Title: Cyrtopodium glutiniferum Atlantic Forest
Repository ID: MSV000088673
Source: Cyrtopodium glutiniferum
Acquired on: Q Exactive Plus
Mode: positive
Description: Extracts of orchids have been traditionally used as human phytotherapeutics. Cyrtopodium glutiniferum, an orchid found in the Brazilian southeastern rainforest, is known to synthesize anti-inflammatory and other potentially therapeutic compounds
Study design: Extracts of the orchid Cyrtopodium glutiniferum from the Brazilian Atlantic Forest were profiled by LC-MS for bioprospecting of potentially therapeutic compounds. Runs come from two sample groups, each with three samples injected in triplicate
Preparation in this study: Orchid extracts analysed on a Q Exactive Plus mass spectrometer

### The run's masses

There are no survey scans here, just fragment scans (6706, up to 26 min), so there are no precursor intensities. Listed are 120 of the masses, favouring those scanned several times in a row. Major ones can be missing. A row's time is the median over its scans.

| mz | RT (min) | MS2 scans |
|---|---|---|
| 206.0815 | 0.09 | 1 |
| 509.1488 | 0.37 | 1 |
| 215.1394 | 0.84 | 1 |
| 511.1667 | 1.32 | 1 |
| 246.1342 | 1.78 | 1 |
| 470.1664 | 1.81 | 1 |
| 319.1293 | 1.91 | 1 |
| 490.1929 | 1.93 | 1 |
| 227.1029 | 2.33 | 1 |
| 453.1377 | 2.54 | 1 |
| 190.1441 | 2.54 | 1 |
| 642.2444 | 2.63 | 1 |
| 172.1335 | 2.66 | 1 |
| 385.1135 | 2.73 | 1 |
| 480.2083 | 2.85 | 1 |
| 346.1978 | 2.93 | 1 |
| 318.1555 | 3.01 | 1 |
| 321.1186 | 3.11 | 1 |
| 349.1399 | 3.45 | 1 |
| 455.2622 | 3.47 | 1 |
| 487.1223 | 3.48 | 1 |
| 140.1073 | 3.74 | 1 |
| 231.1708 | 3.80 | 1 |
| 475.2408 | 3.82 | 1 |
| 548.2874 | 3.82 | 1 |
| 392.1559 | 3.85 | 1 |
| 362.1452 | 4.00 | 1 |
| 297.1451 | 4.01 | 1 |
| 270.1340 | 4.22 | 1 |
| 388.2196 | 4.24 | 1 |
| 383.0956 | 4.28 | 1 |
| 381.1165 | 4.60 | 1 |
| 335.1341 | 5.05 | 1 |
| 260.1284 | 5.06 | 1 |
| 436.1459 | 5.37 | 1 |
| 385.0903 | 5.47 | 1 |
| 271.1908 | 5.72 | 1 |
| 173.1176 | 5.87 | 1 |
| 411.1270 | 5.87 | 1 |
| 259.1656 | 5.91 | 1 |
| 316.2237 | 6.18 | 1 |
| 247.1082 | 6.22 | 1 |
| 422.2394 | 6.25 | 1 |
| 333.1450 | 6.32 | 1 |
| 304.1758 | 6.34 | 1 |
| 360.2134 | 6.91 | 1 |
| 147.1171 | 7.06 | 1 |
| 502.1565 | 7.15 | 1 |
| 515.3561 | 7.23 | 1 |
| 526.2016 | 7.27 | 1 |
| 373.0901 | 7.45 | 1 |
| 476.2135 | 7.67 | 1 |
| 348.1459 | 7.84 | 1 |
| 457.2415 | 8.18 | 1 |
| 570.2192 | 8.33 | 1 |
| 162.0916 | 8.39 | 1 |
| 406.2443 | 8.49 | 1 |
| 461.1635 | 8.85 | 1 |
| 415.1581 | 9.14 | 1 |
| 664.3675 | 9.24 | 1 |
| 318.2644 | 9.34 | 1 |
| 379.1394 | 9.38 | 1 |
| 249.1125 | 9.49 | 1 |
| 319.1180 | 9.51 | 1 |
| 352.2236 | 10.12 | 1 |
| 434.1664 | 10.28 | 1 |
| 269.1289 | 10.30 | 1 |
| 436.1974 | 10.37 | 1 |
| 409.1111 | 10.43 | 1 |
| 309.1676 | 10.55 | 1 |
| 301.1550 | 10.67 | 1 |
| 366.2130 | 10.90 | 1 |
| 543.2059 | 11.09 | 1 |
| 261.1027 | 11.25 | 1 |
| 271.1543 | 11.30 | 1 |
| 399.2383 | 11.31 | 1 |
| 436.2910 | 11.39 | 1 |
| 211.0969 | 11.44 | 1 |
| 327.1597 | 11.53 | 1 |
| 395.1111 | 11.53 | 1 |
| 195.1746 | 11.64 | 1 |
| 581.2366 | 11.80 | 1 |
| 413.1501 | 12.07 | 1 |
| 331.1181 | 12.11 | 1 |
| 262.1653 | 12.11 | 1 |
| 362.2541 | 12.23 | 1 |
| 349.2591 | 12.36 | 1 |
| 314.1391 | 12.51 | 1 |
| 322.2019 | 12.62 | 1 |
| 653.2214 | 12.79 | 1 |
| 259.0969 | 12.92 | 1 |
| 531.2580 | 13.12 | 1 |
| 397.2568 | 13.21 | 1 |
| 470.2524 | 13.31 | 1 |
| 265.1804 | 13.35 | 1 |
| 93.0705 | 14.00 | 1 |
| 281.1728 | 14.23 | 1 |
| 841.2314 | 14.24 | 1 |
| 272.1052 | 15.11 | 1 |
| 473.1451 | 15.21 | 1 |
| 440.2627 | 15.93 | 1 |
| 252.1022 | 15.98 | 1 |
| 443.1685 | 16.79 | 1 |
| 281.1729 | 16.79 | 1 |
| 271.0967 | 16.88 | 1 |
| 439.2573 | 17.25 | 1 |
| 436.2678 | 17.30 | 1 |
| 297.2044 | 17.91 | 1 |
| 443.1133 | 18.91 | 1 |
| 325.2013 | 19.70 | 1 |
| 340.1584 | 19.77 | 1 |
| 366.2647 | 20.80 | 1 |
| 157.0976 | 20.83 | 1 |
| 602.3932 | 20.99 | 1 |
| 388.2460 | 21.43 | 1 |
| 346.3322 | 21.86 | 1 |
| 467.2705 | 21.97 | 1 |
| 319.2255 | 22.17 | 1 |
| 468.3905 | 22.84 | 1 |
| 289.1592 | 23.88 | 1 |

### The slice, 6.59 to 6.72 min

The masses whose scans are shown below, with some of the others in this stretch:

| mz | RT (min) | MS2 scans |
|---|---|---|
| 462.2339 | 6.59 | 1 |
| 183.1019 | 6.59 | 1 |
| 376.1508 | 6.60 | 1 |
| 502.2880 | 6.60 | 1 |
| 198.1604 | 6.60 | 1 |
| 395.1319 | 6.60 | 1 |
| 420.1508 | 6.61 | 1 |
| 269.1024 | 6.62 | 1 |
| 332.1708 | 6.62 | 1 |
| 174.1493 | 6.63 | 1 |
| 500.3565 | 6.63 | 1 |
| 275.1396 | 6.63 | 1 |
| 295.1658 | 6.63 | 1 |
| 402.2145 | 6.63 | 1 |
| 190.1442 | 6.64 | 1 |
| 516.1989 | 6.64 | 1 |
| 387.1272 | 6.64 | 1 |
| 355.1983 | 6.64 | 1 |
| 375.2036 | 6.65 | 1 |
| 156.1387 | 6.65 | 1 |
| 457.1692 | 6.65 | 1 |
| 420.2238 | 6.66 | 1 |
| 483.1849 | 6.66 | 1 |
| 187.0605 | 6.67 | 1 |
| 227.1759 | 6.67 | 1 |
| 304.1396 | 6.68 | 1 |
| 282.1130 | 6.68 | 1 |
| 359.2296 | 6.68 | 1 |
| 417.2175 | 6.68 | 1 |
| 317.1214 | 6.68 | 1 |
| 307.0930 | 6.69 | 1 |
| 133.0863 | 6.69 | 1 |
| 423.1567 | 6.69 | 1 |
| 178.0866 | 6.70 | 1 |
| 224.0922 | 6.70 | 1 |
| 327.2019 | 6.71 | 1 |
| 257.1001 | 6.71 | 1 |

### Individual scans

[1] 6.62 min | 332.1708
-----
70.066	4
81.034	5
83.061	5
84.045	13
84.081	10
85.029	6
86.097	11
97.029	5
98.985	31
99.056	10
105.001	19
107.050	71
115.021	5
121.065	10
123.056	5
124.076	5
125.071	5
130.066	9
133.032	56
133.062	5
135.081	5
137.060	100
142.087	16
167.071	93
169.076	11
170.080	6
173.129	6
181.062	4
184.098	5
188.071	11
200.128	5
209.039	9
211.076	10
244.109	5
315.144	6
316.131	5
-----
Fragments with one fitting formula: 173.129 C8H17N2O2+, 142.087 C7H12NO2+, 130.066 C9H8N+, 123.056 C6H7N2O+, 121.065 C8H9O+, 107.050 C7H7O+, 99.056 C4H7N2O+, 86.097 C5H12N+, 85.029 C4H5O2+, 84.081 C5H10N+, 84.045 C4H6NO+, 81.034 C5H5O+.

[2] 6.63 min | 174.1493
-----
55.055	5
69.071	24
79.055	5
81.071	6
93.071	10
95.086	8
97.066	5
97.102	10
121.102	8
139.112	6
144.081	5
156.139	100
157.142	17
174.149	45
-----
[M+H]+ of C9H19NO2; best candidate, uncertain: 9-aminononanoic acid, NCCCCCCCCC(=O)O. Confidence 0.67.
Candidates for C9H19NO2 [M+H]+, with the chance of each: 0.67 9-aminononanoic acid, NCCCCCCCCC(=O)O; 0.33 none of these
Peaks: 174.149 = C9H20NO2+ precursor; 156.139 = C9H18NO+; 139.112 = C9H15O+; 121.102 = C9H13+; 97.102 = C7H13+; 97.066 = C6H9O+; 95.086 = C7H11+; 93.071 = C7H9+; 81.071 = C6H9+; 79.055 = C6H7+; 69.071 = C5H9+; 55.055 = C4H7+

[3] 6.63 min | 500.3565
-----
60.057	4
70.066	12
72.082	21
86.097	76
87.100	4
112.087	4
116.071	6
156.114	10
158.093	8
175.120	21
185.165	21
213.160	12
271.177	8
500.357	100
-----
The ion is C23H46N7O5+. Confidence 0.99. Likely class: Polypeptides.
Peaks: 500.357 = C23H46N7O5+ precursor; 271.177 = C12H23N4O3+; 213.160 = C11H21N2O2+; 185.165 = C10H21N2O+; 175.120 = C6H15N4O2+; 158.093 = C6H12N3O2+; 156.114 = C7H14N3O+; 116.071 = C5H10NO2+; 112.087 = C5H10N3+; 86.097 = C5H12N+; 72.082 = C4H10N+; 70.066 = C4H8N+

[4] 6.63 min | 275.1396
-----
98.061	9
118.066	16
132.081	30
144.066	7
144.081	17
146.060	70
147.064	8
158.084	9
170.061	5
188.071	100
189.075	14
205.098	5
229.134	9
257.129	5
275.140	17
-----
Tentatively 3-(1H-indol-3-yl)-2-(2-methylpropanamido)propanoic acid, CC(C)C(=O)NC(Cc1c[nH]c2ccccc12)C(=O)O or a related isomer (C15H18N2O3, [M+H]+). Confidence 0.52. Likely class: Indoles and derivatives.
Peaks: 275.140 = C15H19N2O3+ precursor; 257.129 = C15H17N2O2+; 229.134 = C14H17N2O+; 205.098 = C11H13N2O2+; 188.071 = C11H10NO2+; 170.061 = C11H8NO+; 146.060 = C9H8NO+; 144.081 = C10H10N+; 144.066 = C6H10NO3+; 132.081 = C9H10N+; 118.066 = C8H8N+; 98.061 = C5H8NO+

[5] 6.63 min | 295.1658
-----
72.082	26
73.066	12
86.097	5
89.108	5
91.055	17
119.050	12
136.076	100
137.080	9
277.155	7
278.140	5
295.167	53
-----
[M+H]+ of C15H22N2O4; probably H-Tyr-Leu-OH, CC(C)CC(NC(=O)C(N)Cc1ccc(O)cc1)C(=O)O or a near isomer. Confidence 0.90. Likely class: Carboxylic acids and derivatives.
Candidates for C15H22N2O4 [M+H]+, with the chance of each: 0.38 H-Tyr-Leu-OH, CC(C)CC(NC(=O)C(N)Cc1ccc(O)cc1)C(=O)O; 0.09 H-Tyr-Ile-OH, CCC(C)C(NC(=O)C(N)Cc1ccc(O)cc1)C(=O)O; 0.53 none of these
Peaks: 295.167 = C15H23N2O4+ precursor; 278.140 = C15H20NO4+; 277.155 = C15H21N2O3+; 136.076 = C8H10NO+; 119.050 = C8H7O+; 91.055 = C7H7+; 89.108 = C4H13N2+; 86.097 = C5H12N+; 73.066 = C4H9O+; 72.082 = C4H10N+

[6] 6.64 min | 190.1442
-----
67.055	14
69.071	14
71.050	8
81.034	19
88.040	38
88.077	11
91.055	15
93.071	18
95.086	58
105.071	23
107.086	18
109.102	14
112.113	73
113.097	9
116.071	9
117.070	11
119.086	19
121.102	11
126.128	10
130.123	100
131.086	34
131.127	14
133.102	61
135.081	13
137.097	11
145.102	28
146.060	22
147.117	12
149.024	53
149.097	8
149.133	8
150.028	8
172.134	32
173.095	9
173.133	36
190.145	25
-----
Likely formula C9H19NO3 ([M+H]+, ion C9H20NO3+). Confidence 0.99. Likely class: Carboxylic acids and derivatives.
Peaks: 190.145 = C9H20NO3+ precursor; 172.134 = C9H18NO2+; 137.097 = C9H13O+; 130.123 = C7H16NO+; 126.128 = C8H16N+; 119.086 = C9H11+; 116.071 = C5H10NO2+; 113.097 = C7H13O+; 112.113 = C7H14N+; 109.102 = C8H13+; 107.086 = C8H11+; 105.071 = C8H9+; 95.086 = C7H11+; 93.071 = C7H9+; 91.055 = C7H7+; 88.077 = C4H10NO+; 88.040 = C3H6NO2+; 81.034 = C5H5O+; 71.050 = C4H7O+; 69.071 = C5H9+; 67.055 = C5H7+

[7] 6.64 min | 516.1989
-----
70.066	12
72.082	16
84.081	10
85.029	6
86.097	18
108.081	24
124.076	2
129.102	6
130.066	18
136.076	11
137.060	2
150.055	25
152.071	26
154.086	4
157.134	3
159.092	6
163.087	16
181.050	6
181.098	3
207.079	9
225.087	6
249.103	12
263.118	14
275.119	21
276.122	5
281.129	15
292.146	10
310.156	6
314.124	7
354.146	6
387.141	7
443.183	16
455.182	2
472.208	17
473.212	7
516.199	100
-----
Likely formula C25H29N3O9 ([M+H]+, ion C25H30N3O9+). Confidence 0.83.
Candidates for C25H29N3O9 [M+H]+, with the chance of each: 0.21 Cc1ncc(COC2OC(CO)C(O)C(O)C2O)c(C2NC(C(=O)O)Cc3c2[nH]c2ccccc32)c1O (in silico); 0.79 none of these
Peaks: 516.199 = C25H30N3O9+ precursor; 443.183 = C23H27N2O7+; 387.141 = C16H23N2O9+; 354.146 = C19H20N3O4+; 314.124 = C14H20NO7+; 292.146 = C18H18N3O+; 275.119 = C18H15N2O+; 263.118 = C17H15N2O+; 249.103 = C16H13N2O+; 225.087 = C10H13N2O4+; 181.098 = C9H13N2O2+; 181.050 = C9H9O4+; 163.087 = C9H11N2O+; 159.092 = C10H11N2+; 157.134 = C8H17N2O+; 154.086 = C8H12NO2+; 152.071 = C8H10NO2+; 150.055 = C8H8NO2+; 137.060 = C8H9O2+; 136.076 = C8H10NO+; 130.066 = C9H8N+; 129.102 = C6H13N2O+; 124.076 = C7H10NO+; 108.081 = C7H10N+; 86.097 = C5H12N+; 85.029 = C4H5O2+; 84.081 = C5H10N+; 72.082 = C4H10N+; 70.066 = C4H8N+

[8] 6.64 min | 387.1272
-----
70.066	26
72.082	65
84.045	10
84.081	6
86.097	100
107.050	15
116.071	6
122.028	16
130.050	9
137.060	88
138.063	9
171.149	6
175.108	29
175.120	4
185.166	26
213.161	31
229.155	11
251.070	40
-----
Fragments with one fitting formula: 116.071 C5H10NO2+, 107.050 C7H7O+, 86.097 C5H12N+, 84.081 C5H10N+, 84.045 C4H6NO+, 72.082 C4H10N+, 70.066 C4H8N+. Often a marker: 86.097 (leucine or isoleucine immonium), 70.066 (proline immonium); isomers are possible.

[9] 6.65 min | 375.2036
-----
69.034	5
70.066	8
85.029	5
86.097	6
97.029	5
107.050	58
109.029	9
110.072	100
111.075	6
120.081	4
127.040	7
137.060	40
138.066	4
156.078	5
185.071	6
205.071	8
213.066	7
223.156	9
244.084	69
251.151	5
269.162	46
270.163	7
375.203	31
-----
Best ion formula, uncertain: C19H27N4O4+. Confidence 0.61.
Peaks: 375.203 = C19H27N4O4+ precursor; 269.162 = C12H21N4O3+; 251.151 = C12H19N4O2+; 223.156 = C11H19N4O+; 213.066 = C12H9N2O2+; 185.071 = C11H9N2O+; 156.078 = C6H10N3O2+; 137.060 = C8H9O2+; 127.040 = C6H7O3+; 120.081 = C8H10N+; 110.072 = C5H8N3+; 109.029 = C6H5O2+; 107.050 = C7H7O+; 97.029 = C5H5O2+; 86.097 = C5H12N+; 85.029 = C4H5O2+; 70.066 = C4H8N+; 69.034 = C4H5O+

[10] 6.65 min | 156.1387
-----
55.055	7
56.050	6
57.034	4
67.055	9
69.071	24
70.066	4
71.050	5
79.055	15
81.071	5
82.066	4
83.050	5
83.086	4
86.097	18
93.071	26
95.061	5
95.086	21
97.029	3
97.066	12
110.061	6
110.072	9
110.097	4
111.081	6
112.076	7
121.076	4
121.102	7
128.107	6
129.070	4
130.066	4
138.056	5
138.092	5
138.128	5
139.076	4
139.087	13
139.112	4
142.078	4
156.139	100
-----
The ion is C9H18NO+. Confidence 0.99.
Peaks: 156.139 = C9H18NO+ precursor; 139.112 = C9H15O+; 138.128 = C9H16N+; 128.107 = C7H14NO+; 121.102 = C9H13+; 112.076 = C6H10NO+; 111.081 = C7H11O+; 110.097 = C7H12N+; 97.066 = C6H9O+; 95.086 = C7H11+; 93.071 = C7H9+; 86.097 = C5H12N+; 83.086 = C6H11+; 83.050 = C5H7O+; 82.066 = C5H8N+; 81.071 = C6H9+; 79.055 = C6H7+; 71.050 = C4H7O+; 70.066 = C4H8N+; 69.071 = C5H9+; 67.055 = C5H7+; 57.034 = C3H5O+; 56.050 = C3H6N+; 55.055 = C4H7+

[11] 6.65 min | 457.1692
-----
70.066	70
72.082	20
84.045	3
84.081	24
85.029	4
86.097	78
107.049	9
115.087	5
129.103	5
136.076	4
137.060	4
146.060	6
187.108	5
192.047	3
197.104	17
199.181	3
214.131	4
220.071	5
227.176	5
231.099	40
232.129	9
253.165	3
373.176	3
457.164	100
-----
Fragments with one fitting formula: 146.060 C9H8NO+, 129.103 C6H13N2O+, 115.087 C5H11N2O+, 107.049 C7H7O+, 86.097 C5H12N+, 85.029 C4H5O2+, 84.081 C5H10N+, 70.066 C4H8N+. Often a marker: 86.097 (leucine or isoleucine immonium), 84.081 (lysine or pipecolate immonium), 70.066 (proline immonium); isomers are possible.

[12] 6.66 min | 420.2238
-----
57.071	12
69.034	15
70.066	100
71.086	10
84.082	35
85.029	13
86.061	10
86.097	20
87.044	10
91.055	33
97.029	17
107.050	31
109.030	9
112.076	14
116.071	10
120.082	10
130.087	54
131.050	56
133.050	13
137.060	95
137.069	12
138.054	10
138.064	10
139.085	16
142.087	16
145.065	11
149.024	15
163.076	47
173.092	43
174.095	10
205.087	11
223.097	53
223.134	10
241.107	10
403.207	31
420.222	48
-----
Fragments with one fitting formula: 145.065 C10H9O+, 142.087 C7H12NO2+, 137.060 C8H9O2+, 133.050 C5H9O4+, 130.087 C6H12NO2+, 120.082 C8H10N+, 116.071 C5H10NO2+, 112.076 C6H10NO+, 107.050 C7H7O+, 97.029 C5H5O2+, 91.055 C7H7+, 87.044 C4H7O2+, 86.097 C5H12N+, 86.061 C4H8NO+, 85.029 C4H5O2+, 84.082 C5H10N+, 71.086 C5H11+, 70.066 C4H8N+, 69.034 C4H5O+. Often a marker: 91.055 (benzyl or tropylium), 86.097 (leucine or isoleucine immonium), 84.082 (lysine or pipecolate immonium); isomers are possible.

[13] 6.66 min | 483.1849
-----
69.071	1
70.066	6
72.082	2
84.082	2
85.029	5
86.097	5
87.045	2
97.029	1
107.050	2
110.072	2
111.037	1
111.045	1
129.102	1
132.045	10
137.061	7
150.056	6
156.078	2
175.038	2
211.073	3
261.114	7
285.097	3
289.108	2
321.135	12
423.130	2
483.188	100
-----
Fragments with one fitting formula: 156.078 C6H10N3O2+, 137.061 C8H9O2+, 111.045 C6H7O2+, 110.072 C5H8N3+, 107.050 C7H7O+, 97.029 C5H5O2+, 86.097 C5H12N+, 85.029 C4H5O2+, 84.082 C5H10N+, 72.082 C4H10N+, 69.071 C5H9+. Often a marker: 110.072 (histidine immonium), 86.097 (leucine or isoleucine immonium), 84.082 (lysine or pipecolate immonium); isomers are possible.

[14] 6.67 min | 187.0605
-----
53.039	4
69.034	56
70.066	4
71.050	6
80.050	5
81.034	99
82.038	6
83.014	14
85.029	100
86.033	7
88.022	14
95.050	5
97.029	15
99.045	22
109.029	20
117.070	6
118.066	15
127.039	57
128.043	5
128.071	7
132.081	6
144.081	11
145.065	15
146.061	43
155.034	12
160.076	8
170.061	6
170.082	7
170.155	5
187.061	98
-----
The ion is C8H11O5+. Confidence 1.00.
Candidates, with the chance of each: 0.15 CC(=O)OC1C2OCC(O2)C(O)C1O as [M+H-H2O]+; 0.12 CC(=O)OC1C(O)C2COC(O2)C1O as [M+H-H2O]+; 0.03 CC(=O)OC1C2OCC(O2)C2OC21 as [M+H]+; 0.70 none of these
Peaks: 187.061 = C8H11O5+ precursor; 155.034 = C7H7O4+; 127.039 = C6H7O3+; 109.029 = C6H5O2+; 99.045 = C5H7O2+; 97.029 = C5H5O2+; 95.050 = C6H7O+; 85.029 = C4H5O2+; 83.014 = C4H3O2+; 81.034 = C5H5O+; 71.050 = C4H7O+; 69.034 = C4H5O+; 53.039 = C4H5+

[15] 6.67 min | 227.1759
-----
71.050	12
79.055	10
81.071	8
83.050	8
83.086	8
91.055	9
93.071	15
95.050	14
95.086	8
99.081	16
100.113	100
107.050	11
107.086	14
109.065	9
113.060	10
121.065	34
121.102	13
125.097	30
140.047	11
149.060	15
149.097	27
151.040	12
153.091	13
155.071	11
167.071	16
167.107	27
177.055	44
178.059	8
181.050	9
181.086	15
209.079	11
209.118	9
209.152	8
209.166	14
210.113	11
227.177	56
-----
Best ion formula, uncertain: C12H23N2O2+. Possibly formed in the source. Confidence 0.84.
Peaks: 227.177 = C12H23N2O2+ precursor; 209.166 = C12H21N2O+; 167.107 = C10H15O2+; 153.091 = C9H13O2+; 149.097 = C10H13O+; 125.097 = C8H13O+; 121.102 = C9H13+; 121.065 = C8H9O+; 113.060 = C6H9O2+; 109.065 = C7H9O+; 107.086 = C8H11+; 107.050 = C7H7O+; 100.113 = C6H14N+; 99.081 = C6H11O+; 95.086 = C7H11+; 95.050 = C6H7O+; 93.071 = C7H9+; 91.055 = C7H7+; 83.086 = C6H11+; 83.050 = C5H7O+; 81.071 = C6H9+; 79.055 = C6H7+; 71.050 = C4H7O+

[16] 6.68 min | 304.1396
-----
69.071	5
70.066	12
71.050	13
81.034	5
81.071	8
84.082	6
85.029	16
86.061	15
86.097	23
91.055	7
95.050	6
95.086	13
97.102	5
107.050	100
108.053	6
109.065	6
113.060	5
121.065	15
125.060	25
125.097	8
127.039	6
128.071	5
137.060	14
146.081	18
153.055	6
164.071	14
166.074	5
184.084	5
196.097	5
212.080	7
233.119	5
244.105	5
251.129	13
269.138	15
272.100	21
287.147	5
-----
The ion is C13H22NO7+. Confidence 1.00.
Peaks: 164.071 = C9H10NO2+; 153.055 = C8H9O3+; 137.060 = C8H9O2+; 127.039 = C6H7O3+; 125.097 = C8H13O+; 125.060 = C7H9O2+; 121.065 = C8H9O+; 113.060 = C6H9O2+; 109.065 = C7H9O+; 107.050 = C7H7O+; 97.102 = C7H13+; 95.086 = C7H11+; 95.050 = C6H7O+; 91.055 = C7H7+; 85.029 = C4H5O2+; 81.071 = C6H9+; 81.034 = C5H5O+; 71.050 = C4H7O+; 69.071 = C5H9+

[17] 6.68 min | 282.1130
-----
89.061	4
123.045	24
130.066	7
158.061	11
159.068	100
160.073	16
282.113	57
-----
Likely formula C17H15NO3 ([M+H]+, ion C17H16NO3+). Confidence 0.98.
Peaks: 282.113 = C17H16NO3+ precursor; 159.068 = C10H9NO+•; 158.061 = C10H8NO+; 130.066 = C9H8N+; 123.045 = C7H7O2+

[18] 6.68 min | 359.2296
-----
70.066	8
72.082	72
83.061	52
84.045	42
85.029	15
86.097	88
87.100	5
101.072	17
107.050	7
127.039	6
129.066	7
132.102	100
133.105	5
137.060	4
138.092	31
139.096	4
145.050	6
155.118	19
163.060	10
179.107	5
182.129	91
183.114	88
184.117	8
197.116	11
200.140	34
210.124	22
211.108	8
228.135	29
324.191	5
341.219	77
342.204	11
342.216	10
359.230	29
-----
Tentatively Gln-Val-Leu, CC(C)CC(NC(=O)C(NC(=O)C(N)CCC(N)=O)C(C)C)C(=O)O or a related isomer (C16H30N4O5, [M+H]+). Confidence 0.51.
Candidates for C16H30N4O5 [M+H]+, with the chance of each: 0.20 Gln-Val-Leu, CC(C)CC(NC(=O)C(NC(=O)C(N)CCC(N)=O)C(C)C)C(=O)O; 0.12 Gln-Val-Ile, CCC(C)C(NC(=O)C(NC(=O)C(N)CCC(N)=O)C(C)C)C(=O)O; 0.68 none of these
Peaks: 359.230 = C16H31N4O5+ precursor; 342.204 = C16H28N3O5+; 341.219 = C16H29N4O4+; 228.135 = C10H18N3O3+; 211.108 = C10H15N2O3+; 210.124 = C10H16N3O2+; 200.140 = C9H18N3O2+; 197.116 = C9H15N3O2+•; 183.114 = C9H15N2O2+; 182.129 = C9H16N3O+; 163.060 = C6H11O5+; 155.118 = C8H15N2O+; 145.050 = C6H9O4+; 138.092 = C8H12NO+; 137.060 = C8H9O2+; 132.102 = C6H14NO2+; 129.066 = C5H9N2O2+; 127.039 = C6H7O3+; 107.050 = C7H7O+; 101.072 = C4H9N2O+; 86.097 = C5H12N+; 85.029 = C4H5O2+; 84.045 = C4H6NO+; 83.061 = C4H7N2+; 72.082 = C4H10N+; 70.066 = C4H8N+

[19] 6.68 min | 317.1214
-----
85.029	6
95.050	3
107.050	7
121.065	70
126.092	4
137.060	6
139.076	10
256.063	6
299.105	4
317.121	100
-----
Likely formula C12H22O8 ([M+Na]+, ion C12H22NaO8+). This ion alone may not settle the call. Confidence 0.79.
Peaks: 317.121 = C12H22NaO8+ precursor; 139.076 = C8H11O2+; 137.060 = C8H9O2+; 121.065 = C8H9O+; 107.050 = C7H7O+; 95.050 = C6H7O+; 85.029 = C4H5O2+

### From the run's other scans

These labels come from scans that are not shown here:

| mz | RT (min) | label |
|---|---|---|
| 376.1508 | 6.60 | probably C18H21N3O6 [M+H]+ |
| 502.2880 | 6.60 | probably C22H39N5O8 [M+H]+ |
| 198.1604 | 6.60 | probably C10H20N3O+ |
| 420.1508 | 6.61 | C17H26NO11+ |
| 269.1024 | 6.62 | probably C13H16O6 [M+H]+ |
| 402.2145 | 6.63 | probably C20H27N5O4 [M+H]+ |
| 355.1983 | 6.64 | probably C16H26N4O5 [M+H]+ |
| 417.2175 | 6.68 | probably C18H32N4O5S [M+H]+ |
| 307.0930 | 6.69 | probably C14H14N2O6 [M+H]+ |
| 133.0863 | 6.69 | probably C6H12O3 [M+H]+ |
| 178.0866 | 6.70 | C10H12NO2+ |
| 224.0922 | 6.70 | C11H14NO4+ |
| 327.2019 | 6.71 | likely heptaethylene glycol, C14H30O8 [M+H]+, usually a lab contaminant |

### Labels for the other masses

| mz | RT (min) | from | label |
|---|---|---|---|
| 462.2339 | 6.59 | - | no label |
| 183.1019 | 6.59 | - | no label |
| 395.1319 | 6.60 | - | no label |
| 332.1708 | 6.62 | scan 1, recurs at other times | no label (perhaps background, or a peak's tail) |
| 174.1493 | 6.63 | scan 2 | tentatively 9-aminononanoic acid, C9H19NO2 [M+H]+ |
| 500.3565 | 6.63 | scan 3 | C23H46N7O5+ |
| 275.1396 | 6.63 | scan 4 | tentatively 3-(1H-indol-3-yl)-2-(2-methylpropanamido)propanoic acid or an isomer, C15H18N2O3 [M+H]+ |
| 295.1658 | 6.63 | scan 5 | likely H-Tyr-Leu-OH or an isomer, C15H22N2O4 [M+H]+ |
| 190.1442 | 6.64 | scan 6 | probably C9H19NO3 [M+H]+ |
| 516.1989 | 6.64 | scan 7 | probably C25H29N3O9 [M+H]+ |
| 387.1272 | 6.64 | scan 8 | no label |
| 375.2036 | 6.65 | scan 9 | tentatively C19H27N4O4+ |
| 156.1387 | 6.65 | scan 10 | C9H18NO+ |
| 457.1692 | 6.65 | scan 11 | no label |
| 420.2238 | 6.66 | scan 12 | no label |
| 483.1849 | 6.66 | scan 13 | no label |
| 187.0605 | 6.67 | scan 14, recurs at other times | C8H11O5+ (perhaps background, or a peak's tail) |
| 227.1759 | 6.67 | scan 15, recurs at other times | tentatively C12H23N2O2+ (perhaps background, or a peak's tail) |
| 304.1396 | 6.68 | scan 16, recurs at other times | C13H22NO7+ (perhaps background, or a peak's tail) |
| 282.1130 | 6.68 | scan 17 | probably C17H15NO3 [M+H]+ |
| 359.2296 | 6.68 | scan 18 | tentatively Gln-Val-Leu or an isomer, C16H30N4O5 [M+H]+ |
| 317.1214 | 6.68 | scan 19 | probably C12H22O8 [M+Na]+ |
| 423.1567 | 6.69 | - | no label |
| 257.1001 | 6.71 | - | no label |